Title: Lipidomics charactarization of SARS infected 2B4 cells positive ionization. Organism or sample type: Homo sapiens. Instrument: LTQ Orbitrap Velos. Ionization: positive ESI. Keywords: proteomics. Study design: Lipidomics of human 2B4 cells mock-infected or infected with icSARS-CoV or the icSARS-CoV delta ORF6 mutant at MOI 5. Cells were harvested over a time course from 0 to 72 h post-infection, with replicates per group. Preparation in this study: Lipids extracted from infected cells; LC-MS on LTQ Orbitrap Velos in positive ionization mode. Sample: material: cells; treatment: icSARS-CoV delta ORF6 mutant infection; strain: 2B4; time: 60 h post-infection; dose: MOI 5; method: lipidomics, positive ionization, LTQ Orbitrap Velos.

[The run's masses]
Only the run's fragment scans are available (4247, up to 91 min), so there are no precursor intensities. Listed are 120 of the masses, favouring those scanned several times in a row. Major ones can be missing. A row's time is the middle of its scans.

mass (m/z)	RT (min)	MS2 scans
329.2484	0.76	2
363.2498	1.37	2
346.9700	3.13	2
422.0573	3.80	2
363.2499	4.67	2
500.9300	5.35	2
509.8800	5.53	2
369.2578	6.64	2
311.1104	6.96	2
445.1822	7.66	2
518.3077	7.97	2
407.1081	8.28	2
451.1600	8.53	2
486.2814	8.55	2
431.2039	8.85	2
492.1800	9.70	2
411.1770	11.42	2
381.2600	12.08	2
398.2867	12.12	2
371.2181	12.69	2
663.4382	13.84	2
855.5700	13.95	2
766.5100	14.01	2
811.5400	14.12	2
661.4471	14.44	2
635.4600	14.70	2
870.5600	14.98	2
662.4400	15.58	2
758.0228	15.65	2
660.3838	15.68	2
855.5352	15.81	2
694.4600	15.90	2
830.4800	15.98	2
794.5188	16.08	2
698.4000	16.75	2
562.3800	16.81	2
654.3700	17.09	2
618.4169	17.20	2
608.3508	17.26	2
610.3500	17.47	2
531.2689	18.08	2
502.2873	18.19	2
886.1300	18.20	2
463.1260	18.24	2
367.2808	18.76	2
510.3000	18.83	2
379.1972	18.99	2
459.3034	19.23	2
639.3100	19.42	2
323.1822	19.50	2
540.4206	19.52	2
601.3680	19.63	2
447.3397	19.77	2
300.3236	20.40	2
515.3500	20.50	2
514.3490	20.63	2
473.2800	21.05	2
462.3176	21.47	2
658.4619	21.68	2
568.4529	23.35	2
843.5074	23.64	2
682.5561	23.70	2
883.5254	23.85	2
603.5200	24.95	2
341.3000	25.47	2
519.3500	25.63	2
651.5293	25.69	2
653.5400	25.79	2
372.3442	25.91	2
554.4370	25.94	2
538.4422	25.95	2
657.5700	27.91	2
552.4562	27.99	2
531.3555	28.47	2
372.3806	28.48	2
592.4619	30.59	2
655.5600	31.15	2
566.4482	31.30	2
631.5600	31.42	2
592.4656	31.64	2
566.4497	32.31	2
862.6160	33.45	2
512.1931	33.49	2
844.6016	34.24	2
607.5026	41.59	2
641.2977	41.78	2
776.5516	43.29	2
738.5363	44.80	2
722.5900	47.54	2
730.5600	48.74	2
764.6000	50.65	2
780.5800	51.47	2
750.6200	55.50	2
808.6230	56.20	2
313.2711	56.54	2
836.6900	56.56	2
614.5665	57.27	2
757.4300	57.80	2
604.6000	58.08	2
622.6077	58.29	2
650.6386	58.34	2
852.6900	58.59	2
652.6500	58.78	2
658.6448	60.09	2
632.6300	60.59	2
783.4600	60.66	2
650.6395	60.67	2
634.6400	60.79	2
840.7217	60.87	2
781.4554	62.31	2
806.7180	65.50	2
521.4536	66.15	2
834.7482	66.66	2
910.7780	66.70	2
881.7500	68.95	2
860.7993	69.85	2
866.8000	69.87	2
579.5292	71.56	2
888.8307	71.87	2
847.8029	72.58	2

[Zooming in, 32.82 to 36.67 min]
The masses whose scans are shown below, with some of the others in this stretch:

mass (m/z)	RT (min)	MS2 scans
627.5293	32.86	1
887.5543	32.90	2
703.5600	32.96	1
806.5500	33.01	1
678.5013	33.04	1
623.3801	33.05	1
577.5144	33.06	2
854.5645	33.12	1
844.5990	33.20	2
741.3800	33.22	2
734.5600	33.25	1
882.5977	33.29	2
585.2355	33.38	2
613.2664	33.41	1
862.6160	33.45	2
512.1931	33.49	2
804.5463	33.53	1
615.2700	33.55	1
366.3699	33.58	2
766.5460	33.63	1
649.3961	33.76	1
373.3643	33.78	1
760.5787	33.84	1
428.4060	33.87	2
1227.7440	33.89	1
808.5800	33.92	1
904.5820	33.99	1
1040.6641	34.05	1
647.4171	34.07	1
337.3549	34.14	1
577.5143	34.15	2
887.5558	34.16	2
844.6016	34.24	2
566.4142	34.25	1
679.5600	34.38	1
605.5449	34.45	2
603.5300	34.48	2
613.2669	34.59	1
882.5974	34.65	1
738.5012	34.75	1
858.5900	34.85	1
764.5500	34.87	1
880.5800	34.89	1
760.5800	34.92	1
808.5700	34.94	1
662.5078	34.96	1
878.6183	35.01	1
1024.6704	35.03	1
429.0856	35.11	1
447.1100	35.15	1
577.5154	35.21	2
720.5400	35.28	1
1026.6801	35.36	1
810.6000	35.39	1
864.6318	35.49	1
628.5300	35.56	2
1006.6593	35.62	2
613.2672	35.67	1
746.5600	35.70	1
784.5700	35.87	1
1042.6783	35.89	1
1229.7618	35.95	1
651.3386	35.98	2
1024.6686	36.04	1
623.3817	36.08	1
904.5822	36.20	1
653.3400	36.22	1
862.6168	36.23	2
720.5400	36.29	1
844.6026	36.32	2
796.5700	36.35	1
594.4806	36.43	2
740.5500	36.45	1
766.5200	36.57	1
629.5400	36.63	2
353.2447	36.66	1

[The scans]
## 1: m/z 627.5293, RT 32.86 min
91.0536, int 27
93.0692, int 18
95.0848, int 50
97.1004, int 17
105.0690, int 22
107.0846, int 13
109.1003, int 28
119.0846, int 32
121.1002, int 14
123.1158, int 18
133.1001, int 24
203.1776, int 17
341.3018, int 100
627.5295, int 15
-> Ion C41H71O4+, likely [M+H-H2O]+ of C41H72O5; structure open. Confidence 0.95. Class: Glycerolipids.
Peak assignments:
  627.5295 precursor
  341.3018 C21H41O3+
  203.1776 C15H23+
  133.1001 C10H13+
  123.1158 C9H15+
  121.1002 C9H13+
  119.0846 C9H11+
  109.1003 C8H13+
  107.0846 C8H11+
  105.0690 C8H9+
  97.1004 C7H13+
  95.0848 C7H11+
  93.0692 C7H9+
  91.0536 C7H7+

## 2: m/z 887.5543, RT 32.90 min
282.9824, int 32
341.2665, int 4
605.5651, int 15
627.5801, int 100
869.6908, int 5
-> A weak lead: PI 38:4, C47H83O13P, [M+H]+. A better scan would help confirm this. Confidence 0.66.
Peak assignments:
  341.2665 C20H37O4+
  282.9824 C7H8O10P+

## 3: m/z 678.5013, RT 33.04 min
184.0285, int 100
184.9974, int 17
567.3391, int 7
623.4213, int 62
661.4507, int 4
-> The ion is C36H73NO8P+. A better scan would help confirm this.

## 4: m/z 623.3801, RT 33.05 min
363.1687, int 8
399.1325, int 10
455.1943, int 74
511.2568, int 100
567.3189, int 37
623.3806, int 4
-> Precursor loses C4H8 to 567.3189. Tentative formulas, best first: C38H56O5P+ 0.32.

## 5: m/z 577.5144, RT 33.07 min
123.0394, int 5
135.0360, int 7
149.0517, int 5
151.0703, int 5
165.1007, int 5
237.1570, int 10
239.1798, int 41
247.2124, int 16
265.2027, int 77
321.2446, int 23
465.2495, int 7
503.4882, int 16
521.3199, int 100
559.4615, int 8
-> The ion is C37H69O4+. A better scan would help confirm this.

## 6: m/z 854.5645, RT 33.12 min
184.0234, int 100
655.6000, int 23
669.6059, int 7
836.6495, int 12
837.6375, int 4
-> A weak lead: PC 42:10, C50H80NO8P, [M+H]+. A better scan would help confirm this. Confidence 0.64.
Peak assignments:
  184.0234 C7H6NO5+

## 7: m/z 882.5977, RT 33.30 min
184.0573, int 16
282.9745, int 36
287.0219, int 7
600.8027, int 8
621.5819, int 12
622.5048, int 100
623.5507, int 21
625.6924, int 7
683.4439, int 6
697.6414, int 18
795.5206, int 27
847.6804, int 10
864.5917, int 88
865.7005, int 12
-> Best ion formula, uncertain: C52H85NO8P+. A better scan would help confirm this.

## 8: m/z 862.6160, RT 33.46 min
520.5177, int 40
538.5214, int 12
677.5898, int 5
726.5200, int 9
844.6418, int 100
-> Best ion formula, uncertain: C46H88NO13+. A better scan would help confirm this. Much of the strong signal is not assigned to this ion.

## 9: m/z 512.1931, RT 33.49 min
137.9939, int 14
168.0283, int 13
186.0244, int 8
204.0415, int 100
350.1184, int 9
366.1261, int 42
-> The ion is C20H34NO14+. A better scan would help confirm this.

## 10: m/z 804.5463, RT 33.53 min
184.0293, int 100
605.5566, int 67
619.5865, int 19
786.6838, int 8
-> Best ion formula, uncertain: C46H79NO8P+. A better scan would help confirm this. Confidence 0.72.

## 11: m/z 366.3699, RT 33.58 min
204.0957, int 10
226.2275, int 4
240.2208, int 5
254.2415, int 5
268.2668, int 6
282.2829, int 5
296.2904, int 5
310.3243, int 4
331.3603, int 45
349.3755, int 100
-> The ion is C24H48NO+. A better scan would help confirm this. Much of the strong signal is not assigned to this ion.

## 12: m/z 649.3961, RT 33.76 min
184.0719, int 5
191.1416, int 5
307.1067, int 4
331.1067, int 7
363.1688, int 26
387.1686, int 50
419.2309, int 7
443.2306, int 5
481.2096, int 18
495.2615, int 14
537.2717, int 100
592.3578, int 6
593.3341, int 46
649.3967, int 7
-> Precursor loses C4H8 to 593.3341. Tentative formulas, best first: C40H58O5P+ 0.39; C30H57N4O11+ 0.15.

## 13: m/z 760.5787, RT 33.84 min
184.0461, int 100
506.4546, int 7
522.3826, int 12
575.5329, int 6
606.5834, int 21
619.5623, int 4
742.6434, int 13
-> Best ion formula, uncertain: C42H83NO8P+. A better scan would help confirm this.

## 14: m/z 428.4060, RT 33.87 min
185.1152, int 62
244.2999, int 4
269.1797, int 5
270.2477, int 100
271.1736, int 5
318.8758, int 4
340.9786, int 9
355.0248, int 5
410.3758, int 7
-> Best ion formula, uncertain: C26H54NO3+.

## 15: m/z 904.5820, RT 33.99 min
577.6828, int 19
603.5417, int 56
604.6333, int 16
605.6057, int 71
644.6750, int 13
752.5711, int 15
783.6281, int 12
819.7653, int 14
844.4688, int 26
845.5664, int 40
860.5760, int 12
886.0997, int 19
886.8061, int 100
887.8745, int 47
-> Best ion formula, uncertain: C47H87NO13P+.

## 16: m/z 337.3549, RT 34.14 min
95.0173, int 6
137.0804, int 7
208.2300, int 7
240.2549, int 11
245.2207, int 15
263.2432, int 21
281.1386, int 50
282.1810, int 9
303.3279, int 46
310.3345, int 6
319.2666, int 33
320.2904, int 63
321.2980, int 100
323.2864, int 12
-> Best ion formula, uncertain: C22H45N2+. Much of the strong signal is not assigned to this ion.

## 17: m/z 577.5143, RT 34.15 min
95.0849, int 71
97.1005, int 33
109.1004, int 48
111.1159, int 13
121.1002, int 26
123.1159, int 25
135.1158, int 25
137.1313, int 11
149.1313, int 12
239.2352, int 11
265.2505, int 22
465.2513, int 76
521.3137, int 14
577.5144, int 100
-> The ion is C37H69O4+. Confidence 1.00. Class: Glycerolipids.
Peak assignments:
  577.5144 precursor
  265.2505 C18H33O+
  239.2352 C16H31O+
  149.1313 C11H17+
  137.1313 C10H17+
  135.1158 C10H15+
  123.1159 C9H15+
  121.1002 C9H13+
  111.1159 C8H15+
  109.1004 C8H13+
  97.1005 C7H13+
  95.0849 C7H11+

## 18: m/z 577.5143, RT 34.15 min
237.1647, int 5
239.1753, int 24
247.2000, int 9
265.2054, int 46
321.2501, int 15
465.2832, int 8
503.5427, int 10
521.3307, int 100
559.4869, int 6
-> Best ion formula, uncertain: C37H69O4+. A better scan would help confirm this.

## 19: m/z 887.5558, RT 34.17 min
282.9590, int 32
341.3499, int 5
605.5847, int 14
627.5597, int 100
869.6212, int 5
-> Ion C45H85NaO13P+, likely [M+Na]+ of C45H85O13P; structure open. Confidence 0.93. Class: Glycerophospholipids. A better scan would help confirm this.
Peak assignments:
  605.5847 C40H77O3+

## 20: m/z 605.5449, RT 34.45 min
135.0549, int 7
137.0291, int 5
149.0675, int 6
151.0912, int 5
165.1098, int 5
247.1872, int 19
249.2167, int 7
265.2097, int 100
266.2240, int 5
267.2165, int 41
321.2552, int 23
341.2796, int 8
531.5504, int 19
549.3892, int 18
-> The ion is C39H73O4+. A better scan would help confirm this.

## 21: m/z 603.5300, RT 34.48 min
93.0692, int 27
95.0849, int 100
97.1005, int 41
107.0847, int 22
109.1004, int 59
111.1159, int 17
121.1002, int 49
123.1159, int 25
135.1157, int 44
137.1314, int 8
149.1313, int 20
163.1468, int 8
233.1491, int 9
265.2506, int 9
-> Ion C39H71O4+, likely [M+H-H2O]+ of C39H72O5; structure open. Confidence 0.90. Class: Glycerolipids.
Peak assignments:
  265.2506 C18H33O+
  163.1468 C12H19+
  149.1313 C11H17+
  137.1314 C10H17+
  135.1157 C10H15+
  123.1159 C9H15+
  121.1002 C9H13+
  111.1159 C8H15+
  109.1004 C8H13+
  107.0847 C8H11+
  97.1005 C7H13+
  95.0849 C7H11+
  93.0692 C7H9+

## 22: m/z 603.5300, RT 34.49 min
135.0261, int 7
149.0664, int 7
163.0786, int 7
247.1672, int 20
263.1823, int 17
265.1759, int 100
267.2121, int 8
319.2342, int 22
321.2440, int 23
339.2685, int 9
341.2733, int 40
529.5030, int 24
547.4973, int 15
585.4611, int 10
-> The ion is C39H71O4+. A better scan would help confirm this.

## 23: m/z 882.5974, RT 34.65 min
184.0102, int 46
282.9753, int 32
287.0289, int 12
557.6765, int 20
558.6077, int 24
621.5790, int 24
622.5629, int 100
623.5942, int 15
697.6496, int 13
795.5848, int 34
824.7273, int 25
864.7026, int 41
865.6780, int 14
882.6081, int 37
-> Best ion formula, uncertain: C52H85NO8P+. A better scan would help confirm this.

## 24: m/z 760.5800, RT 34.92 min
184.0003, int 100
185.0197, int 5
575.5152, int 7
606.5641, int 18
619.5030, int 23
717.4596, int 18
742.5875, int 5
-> The ion is C42H83NO8P+. A better scan would help confirm this.

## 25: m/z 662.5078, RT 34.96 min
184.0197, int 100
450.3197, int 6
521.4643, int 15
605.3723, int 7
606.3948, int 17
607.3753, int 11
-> Best ion formula, uncertain: C36H73NO7P+. A better scan would help confirm this. Much of the strong signal is not assigned to this ion.

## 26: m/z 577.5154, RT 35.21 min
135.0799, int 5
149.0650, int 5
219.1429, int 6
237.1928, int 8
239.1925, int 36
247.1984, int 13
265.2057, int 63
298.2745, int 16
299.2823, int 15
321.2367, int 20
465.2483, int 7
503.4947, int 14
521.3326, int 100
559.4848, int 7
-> The ion is C37H69O4+. A better scan would help confirm this.

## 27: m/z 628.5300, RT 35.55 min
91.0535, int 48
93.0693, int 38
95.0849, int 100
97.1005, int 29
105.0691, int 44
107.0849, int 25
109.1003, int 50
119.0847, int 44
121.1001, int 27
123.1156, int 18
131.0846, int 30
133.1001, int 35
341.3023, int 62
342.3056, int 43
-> By mass alone: 133.1001 C10H13+, 131.0846 C10H11+, 123.1156 C9H15+, 121.1001 C9H13+, 119.0847 C9H11+, 109.1003 C8H13+, 107.0849 C8H11+, 105.0691 C8H9+, 97.1005 C7H13+, 95.0849 C7H11+, 93.0693 C7H9+, 91.0535 C7H7+. Often a marker: 91.0535 (benzyl or tropylium); isomers are possible.

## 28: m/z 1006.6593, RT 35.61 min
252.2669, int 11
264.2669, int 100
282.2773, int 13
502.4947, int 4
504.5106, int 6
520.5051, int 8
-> Ion C52H96NO17+, likely [M+H-H2O]+ of C52H97NO18; structure open. Confidence 0.98. Class: Sphingolipids.
Peak assignments:
  504.5106 C34H66NO+
  502.4947 C34H64NO+
  282.2773 C18H36NO+
  264.2669 C18H34N+
  252.2669 C17H34N+
Candidates for C52H97NO18 [M+H-H2O]+, with the chance of each:
  CCCCCCCCCCCCCC=CC(O)C(COC1OC(CO)C(OC2OC(CO)C(OC3OC(CO)C(O)C(O)C3O)C(O)C2O)C(O)C1O)NC(=O)CCCCCCCCCCCCCCC (24%)
  iGb3Cer d18:1/16:0, CCCCCCCCCCCCCC=CC(O)C(COC1OC(CO)C(OC2OC(CO)C(O)C(OC3OC(CO)C(O)C(O)C3O)C2O)C(O)C1O)NC(=O)CCCCCCCCCCCCCCC (6%)
  CCCCCCCCCCCCCC=CC(O)C(COC1OC(COC2OC(COC3OC(CO)C(O)C(O)C3O)C(O)C(O)C2O)C(O)C(O)C1O)NC(=O)CCCCCCCCCCCCCCC (4%)
  not listed (66%)

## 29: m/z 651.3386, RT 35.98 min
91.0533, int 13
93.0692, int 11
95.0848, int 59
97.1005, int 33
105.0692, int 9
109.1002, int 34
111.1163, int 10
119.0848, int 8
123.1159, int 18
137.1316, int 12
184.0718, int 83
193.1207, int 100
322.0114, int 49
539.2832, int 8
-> By mass alone: 137.1316 C10H17+, 123.1159 C9H15+, 119.0848 C9H11+, 111.1163 C8H15+, 109.1002 C8H13+, 105.0692 C8H9+, 97.1005 C7H13+, 95.0848 C7H11+, 93.0692 C7H9+, 91.0533 C7H7+.

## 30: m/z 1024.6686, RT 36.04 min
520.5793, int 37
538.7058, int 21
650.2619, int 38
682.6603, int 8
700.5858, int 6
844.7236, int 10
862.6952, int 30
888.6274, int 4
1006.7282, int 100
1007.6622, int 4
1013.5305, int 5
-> Best ion formula, uncertain: C52H98NO18+. A better scan would help confirm this. Much of the strong signal is not assigned to this ion.

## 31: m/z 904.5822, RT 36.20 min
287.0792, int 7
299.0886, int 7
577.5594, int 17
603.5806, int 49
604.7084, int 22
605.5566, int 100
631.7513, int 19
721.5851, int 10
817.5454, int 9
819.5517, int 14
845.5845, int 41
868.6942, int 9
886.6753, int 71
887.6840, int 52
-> A weak lead: PI 38:4, C47H83O13P, [M+NH4]+.

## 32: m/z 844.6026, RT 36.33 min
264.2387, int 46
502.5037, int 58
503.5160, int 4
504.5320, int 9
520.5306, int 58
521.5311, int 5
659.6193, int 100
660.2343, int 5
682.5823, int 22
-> Best ion formula, uncertain: C46H86NO12+. A better scan would help confirm this.

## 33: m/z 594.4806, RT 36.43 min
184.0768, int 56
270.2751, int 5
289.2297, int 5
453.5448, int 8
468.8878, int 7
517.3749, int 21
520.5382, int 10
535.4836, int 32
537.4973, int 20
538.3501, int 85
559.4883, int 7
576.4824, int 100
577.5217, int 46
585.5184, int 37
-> The ion is C32H69NO6P+. A better scan would help confirm this.

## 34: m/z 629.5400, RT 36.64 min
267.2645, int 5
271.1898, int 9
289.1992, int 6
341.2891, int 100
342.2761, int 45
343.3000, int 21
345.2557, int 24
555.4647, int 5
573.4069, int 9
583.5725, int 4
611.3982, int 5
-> Tentative formulas, best first: C36H73N2O6+ 0.12.

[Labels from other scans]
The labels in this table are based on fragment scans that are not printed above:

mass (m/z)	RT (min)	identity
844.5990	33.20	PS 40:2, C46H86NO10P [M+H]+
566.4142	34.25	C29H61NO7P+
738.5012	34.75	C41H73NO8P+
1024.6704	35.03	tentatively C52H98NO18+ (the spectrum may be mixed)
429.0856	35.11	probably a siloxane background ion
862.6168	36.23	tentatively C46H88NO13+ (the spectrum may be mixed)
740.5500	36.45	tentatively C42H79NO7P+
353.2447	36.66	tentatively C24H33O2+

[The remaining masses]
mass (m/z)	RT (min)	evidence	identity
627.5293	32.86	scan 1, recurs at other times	probably C41H72O5 [M+H-H2O]+ (perhaps background, or a peak's tail)
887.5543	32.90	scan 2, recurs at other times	tentatively PI 38:4, C47H83O13P [M+H]+ (perhaps background, or a peak's tail)
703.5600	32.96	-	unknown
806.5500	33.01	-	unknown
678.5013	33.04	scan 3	probably C36H73NO8P+
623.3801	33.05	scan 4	unknown
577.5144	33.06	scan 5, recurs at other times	probably C37H69O4+ (perhaps background, or a peak's tail)
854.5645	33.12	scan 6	tentatively PC 42:10, C50H80NO8P [M+H]+
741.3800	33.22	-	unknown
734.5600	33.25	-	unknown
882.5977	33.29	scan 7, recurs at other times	tentatively C52H85NO8P+ (perhaps background, or a peak's tail)
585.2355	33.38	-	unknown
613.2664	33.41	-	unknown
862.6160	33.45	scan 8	tentatively C46H88NO13+ (the spectrum may be mixed)
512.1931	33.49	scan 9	probably C20H34NO14+
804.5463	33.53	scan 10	tentatively C46H79NO8P+
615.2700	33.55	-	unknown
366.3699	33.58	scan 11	probably C24H48NO+ (the spectrum may be mixed)
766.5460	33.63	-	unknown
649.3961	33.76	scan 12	unknown
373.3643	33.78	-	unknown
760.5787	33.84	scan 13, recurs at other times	tentatively C42H83NO8P+ (perhaps background, or a peak's tail)
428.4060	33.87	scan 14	tentatively C26H54NO3+
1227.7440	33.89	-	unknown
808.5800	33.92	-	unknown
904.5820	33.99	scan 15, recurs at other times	tentatively C47H87NO13P+ (perhaps background, or a peak's tail)
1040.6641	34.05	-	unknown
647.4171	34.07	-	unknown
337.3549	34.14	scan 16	tentatively C22H45N2+ (the spectrum may be mixed)
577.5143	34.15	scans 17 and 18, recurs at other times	C37H69O4+ (perhaps background, or a peak's tail)
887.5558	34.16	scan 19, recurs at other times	probably C45H85O13P [M+Na]+ (perhaps background, or a peak's tail)
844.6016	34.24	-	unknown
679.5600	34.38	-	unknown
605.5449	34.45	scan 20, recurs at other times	probably C39H73O4+ (perhaps background, or a peak's tail)
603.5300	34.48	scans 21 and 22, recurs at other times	probably C39H72O5 [M+H-H2O]+ (perhaps background, or a peak's tail)
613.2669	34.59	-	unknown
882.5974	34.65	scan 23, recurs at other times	tentatively C52H85NO8P+ (perhaps background, or a peak's tail)
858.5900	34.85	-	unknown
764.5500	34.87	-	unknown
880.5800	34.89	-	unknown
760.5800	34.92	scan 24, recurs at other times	probably C42H83NO8P+ (perhaps background, or a peak's tail)
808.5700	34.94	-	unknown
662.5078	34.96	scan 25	tentatively C36H73NO7P+ (the spectrum may be mixed)
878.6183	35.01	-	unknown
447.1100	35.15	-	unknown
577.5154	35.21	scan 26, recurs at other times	probably C37H69O4+ (perhaps background, or a peak's tail)
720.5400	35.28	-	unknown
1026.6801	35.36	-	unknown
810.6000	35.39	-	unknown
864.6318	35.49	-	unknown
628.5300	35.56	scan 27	unknown
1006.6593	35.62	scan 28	probably C52H97NO18 [M+H-H2O]+
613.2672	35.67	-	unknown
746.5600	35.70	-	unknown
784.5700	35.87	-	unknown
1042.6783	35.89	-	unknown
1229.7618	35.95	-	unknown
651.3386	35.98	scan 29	unknown
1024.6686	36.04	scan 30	tentatively C52H98NO18+ (the spectrum may be mixed)
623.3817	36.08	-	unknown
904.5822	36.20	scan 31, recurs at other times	tentatively PI 38:4, C47H83O13P [M+NH4]+ (perhaps background, or a peak's tail)
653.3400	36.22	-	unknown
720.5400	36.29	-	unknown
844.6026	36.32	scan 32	tentatively C46H86NO12+
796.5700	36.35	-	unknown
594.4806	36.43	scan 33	probably C32H69NO6P+
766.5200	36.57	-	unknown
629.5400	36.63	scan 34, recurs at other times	unknown (perhaps background, or a peak's tail)